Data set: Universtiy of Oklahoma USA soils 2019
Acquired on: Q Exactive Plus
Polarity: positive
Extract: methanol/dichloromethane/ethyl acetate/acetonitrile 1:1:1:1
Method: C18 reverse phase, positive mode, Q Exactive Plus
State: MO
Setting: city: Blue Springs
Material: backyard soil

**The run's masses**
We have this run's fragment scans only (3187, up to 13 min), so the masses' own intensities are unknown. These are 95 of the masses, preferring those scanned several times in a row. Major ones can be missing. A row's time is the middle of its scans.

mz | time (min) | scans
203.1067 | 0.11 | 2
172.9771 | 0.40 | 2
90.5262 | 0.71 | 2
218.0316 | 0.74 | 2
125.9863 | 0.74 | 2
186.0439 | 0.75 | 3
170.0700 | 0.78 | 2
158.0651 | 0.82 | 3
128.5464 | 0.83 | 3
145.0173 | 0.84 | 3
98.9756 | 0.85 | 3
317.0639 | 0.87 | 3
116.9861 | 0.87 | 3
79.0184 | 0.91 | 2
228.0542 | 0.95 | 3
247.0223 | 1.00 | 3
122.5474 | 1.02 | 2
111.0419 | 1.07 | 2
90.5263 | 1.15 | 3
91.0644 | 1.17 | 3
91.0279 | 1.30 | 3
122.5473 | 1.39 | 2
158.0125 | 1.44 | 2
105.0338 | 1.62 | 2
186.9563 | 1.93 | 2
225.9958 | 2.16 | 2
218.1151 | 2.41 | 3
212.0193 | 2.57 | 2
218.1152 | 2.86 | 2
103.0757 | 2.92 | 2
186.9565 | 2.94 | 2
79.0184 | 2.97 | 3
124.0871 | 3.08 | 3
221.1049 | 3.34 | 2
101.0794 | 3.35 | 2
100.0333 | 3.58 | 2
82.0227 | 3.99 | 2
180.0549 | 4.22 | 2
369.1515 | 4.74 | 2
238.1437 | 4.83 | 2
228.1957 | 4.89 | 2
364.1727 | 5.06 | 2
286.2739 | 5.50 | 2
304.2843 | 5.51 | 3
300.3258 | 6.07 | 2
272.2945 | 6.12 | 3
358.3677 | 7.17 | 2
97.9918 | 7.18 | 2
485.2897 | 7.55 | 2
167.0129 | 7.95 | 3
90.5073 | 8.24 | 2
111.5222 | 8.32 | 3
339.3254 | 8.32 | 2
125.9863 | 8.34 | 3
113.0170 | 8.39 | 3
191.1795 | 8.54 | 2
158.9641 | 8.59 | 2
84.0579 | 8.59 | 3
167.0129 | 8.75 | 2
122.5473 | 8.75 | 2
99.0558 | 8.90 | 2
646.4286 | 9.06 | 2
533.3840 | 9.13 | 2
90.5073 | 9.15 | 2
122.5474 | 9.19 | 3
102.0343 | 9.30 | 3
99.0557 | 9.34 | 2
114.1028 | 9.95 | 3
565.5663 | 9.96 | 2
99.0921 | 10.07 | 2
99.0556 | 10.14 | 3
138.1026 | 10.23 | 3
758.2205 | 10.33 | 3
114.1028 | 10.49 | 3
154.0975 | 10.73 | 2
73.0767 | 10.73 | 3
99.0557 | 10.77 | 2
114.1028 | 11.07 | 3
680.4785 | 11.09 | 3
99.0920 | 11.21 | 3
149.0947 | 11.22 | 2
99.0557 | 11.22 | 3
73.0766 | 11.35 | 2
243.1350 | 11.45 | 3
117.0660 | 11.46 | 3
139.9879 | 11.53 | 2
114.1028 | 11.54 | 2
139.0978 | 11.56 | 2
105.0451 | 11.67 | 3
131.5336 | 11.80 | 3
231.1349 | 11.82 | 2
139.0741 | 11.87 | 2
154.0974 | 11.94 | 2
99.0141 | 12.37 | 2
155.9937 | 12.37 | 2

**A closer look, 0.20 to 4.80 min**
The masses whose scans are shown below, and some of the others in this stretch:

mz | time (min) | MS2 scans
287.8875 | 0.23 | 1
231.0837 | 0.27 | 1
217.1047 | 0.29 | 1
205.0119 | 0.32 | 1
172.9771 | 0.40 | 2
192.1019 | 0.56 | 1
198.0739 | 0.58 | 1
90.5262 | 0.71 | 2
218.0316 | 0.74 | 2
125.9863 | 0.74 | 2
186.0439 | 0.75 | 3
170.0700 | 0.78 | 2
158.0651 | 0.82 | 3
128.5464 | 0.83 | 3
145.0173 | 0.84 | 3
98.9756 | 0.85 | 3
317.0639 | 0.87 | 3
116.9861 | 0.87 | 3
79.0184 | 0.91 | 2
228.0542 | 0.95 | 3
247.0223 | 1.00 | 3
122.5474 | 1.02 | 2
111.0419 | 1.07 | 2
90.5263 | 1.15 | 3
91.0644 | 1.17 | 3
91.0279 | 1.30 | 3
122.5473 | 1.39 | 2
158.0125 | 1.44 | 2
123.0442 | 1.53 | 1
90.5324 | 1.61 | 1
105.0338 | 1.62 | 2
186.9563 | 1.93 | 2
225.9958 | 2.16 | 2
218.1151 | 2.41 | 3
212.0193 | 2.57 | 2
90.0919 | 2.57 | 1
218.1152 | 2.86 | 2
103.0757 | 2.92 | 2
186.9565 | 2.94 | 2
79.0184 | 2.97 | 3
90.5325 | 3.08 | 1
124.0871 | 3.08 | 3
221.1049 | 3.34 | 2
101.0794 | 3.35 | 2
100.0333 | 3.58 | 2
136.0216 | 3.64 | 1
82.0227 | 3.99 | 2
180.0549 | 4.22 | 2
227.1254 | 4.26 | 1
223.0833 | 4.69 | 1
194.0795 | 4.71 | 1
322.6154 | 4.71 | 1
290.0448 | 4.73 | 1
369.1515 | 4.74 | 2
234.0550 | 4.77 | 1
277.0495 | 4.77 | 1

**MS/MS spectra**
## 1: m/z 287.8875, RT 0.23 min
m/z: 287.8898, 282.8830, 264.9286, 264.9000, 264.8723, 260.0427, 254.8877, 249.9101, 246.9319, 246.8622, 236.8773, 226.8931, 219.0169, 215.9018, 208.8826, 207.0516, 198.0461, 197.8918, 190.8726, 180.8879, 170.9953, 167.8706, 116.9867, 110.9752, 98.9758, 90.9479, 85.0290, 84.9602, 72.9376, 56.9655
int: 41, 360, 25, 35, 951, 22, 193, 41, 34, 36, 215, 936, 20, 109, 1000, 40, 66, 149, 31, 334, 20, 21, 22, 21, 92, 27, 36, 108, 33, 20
Reads as inorganic or metal-containing ion.

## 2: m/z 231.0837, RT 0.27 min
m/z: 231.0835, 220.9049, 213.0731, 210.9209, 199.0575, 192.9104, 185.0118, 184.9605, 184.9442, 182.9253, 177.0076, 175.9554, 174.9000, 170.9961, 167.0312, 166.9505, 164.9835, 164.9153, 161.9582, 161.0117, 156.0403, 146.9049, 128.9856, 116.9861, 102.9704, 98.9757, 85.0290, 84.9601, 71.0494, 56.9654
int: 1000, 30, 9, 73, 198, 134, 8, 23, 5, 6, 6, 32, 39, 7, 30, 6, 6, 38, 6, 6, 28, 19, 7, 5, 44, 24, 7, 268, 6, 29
Reads as inorganic or metal-containing ion.

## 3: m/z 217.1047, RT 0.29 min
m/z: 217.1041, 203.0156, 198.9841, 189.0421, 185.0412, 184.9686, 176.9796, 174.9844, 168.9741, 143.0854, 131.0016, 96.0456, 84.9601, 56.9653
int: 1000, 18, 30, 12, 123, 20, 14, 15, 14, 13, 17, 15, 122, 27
Reads as inorganic or metal-containing ion. A better scan would help confirm this.

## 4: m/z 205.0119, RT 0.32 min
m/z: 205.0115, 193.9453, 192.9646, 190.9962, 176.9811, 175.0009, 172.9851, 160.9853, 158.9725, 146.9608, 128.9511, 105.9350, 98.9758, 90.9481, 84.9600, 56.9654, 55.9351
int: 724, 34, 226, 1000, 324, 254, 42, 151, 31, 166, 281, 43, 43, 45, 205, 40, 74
Reads as inorganic or metal-containing ion.

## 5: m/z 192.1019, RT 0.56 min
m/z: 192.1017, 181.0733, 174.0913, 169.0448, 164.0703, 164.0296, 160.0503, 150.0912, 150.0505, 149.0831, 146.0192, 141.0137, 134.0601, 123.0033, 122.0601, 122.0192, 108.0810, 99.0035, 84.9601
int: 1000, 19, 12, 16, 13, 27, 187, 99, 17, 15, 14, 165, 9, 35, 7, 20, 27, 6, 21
Composition C11H14NO2+; not identified further.

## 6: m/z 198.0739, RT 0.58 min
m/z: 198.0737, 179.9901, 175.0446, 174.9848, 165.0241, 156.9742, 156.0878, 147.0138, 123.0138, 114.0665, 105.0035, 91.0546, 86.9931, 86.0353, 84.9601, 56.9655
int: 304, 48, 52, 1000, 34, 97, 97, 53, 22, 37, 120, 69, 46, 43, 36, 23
Best ion formula, uncertain: C7H13NNaO4+. This ion alone may not settle the call. Some main peaks are unassigned, so the spectrum may be mixed.

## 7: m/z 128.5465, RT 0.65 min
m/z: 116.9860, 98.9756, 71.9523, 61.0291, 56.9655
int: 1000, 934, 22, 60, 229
Reads as inorganic or metal-containing ion.

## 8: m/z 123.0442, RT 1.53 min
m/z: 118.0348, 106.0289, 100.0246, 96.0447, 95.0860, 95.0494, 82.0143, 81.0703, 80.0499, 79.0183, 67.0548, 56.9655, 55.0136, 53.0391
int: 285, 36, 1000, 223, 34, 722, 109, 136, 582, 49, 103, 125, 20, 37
Likely formula C7H6O2 ([M+H]+, ion C7H7O2+).

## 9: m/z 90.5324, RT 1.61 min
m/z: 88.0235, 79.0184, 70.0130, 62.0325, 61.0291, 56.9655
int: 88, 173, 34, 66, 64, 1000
No confident match or formula.

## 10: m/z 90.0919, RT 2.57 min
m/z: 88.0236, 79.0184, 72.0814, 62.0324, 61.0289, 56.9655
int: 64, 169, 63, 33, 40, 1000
Best ion formula, uncertain: C4H12NO+. This ion alone may not settle the call. Some main peaks are unassigned, so the spectrum may be mixed.

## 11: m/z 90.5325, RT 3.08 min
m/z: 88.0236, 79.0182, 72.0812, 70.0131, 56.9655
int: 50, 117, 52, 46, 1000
Unknown.

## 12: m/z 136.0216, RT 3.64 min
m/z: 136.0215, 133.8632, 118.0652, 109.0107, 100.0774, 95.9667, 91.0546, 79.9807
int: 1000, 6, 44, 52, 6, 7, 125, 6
Best ion formula, uncertain: C7H6NS+.

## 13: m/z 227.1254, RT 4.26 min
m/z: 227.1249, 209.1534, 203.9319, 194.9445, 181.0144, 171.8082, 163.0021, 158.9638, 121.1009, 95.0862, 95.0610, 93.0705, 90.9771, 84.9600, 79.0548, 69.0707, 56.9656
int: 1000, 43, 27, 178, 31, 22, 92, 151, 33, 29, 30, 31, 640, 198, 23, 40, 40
Best ion formula, uncertain: C10H20NaO4+. The call may need more than this one scan. Some main peaks are unassigned, so the spectrum may be mixed.

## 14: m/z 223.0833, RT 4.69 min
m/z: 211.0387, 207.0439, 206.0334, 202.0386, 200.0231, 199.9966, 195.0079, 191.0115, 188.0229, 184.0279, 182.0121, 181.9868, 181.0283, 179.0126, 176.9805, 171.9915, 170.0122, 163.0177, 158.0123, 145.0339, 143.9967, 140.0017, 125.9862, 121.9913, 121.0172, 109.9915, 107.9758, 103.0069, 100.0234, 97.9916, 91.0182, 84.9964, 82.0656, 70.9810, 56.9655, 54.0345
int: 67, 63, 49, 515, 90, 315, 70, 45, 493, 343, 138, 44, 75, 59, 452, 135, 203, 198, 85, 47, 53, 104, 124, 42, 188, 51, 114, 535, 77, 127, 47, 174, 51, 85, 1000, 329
Small ions: 82.0656 C5H8N+, 54.0345 C3H4N+.

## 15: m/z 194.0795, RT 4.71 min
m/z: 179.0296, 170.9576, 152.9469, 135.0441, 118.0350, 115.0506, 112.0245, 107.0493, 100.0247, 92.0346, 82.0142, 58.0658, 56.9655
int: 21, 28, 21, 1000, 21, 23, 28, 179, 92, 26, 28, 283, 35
Small ions: 107.0493 C7H7O+, 58.0658 C3H8N+.

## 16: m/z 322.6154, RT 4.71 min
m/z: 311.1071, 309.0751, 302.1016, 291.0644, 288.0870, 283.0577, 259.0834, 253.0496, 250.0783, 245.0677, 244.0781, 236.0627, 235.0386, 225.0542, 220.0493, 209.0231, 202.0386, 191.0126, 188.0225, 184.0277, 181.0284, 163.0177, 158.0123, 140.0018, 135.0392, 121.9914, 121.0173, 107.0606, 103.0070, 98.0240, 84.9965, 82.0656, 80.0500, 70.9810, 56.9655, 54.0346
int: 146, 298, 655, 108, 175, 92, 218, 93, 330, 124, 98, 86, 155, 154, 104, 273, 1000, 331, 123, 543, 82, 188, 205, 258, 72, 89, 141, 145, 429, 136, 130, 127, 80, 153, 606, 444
Small ions: 107.0606 C6H7N2+, 98.0240 C4H4NO2+, 82.0656 C5H8N+, 80.0500 C5H6N+, 54.0346 C3H4N+.

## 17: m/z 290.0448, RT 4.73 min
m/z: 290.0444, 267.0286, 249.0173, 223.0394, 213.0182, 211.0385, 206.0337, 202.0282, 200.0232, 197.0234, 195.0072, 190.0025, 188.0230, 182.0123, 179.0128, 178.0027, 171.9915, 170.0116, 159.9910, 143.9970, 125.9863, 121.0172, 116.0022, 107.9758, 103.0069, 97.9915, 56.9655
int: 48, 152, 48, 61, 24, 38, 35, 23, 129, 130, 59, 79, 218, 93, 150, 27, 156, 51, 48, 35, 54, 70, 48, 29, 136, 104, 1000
Likely calcium adduct ion: CaC11H12N3O4+.

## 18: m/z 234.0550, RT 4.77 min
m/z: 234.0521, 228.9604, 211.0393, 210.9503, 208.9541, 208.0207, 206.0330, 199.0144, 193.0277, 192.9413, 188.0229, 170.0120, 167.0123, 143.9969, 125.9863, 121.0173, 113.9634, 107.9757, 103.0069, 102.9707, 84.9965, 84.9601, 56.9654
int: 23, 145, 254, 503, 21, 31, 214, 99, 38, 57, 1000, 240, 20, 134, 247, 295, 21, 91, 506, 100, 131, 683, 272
Likely calcium adduct ion: CaC9H12N3O2+.

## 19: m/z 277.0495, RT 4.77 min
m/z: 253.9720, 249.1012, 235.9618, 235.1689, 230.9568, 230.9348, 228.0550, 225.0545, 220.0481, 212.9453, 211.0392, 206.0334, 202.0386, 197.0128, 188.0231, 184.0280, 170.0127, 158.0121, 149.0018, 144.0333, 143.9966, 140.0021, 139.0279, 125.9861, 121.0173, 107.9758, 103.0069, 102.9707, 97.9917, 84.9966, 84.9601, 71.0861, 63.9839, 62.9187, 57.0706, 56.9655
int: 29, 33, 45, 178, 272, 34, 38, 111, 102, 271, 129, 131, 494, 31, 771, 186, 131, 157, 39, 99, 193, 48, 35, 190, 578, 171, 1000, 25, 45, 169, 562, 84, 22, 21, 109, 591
Likely calcium adduct ion: CaC11H13N2O4+.

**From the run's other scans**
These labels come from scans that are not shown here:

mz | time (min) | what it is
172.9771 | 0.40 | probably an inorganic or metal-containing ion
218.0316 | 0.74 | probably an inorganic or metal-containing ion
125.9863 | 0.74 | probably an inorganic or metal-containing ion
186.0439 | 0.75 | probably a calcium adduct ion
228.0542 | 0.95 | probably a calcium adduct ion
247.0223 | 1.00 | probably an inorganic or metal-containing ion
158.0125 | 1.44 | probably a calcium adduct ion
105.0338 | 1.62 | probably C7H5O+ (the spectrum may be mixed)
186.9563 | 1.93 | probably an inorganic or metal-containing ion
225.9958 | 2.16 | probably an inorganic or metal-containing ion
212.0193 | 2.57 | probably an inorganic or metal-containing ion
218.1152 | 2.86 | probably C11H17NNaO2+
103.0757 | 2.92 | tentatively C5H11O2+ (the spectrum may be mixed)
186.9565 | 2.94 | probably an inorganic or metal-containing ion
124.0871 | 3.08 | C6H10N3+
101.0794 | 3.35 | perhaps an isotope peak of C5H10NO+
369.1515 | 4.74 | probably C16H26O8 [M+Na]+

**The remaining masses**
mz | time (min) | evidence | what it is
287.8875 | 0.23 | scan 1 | probably an inorganic or metal-containing ion
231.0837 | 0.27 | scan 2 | probably an inorganic or metal-containing ion
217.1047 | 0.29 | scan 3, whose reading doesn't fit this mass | no label
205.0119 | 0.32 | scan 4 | probably an inorganic or metal-containing ion
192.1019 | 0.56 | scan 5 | probably C11H14NO2+
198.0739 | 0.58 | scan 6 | tentatively C7H13NNaO4+ (the spectrum may be mixed)
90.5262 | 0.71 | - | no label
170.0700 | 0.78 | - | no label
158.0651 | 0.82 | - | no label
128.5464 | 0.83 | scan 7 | probably an inorganic or metal-containing ion
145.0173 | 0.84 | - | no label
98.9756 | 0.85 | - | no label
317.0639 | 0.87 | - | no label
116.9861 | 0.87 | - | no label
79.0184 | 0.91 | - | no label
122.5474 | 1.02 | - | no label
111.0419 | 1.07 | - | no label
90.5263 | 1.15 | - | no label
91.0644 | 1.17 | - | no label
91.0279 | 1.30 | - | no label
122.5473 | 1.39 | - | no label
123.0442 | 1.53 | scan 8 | probably C7H6O2 [M+H]+
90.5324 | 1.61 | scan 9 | no label
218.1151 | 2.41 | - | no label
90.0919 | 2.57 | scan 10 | tentatively C4H12NO+ (the spectrum may be mixed)
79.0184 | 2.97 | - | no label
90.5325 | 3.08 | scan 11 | no label
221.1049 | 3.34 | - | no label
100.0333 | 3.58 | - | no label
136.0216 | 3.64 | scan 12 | tentatively C7H6NS+
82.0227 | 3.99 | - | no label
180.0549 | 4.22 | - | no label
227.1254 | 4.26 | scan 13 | tentatively C10H20NaO4+ (the spectrum may be mixed)
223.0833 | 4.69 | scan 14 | no label
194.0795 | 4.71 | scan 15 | no label
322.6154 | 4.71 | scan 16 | no label
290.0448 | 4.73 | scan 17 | probably a calcium adduct ion
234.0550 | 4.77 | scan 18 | probably a calcium adduct ion
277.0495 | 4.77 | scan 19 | probably a calcium adduct ion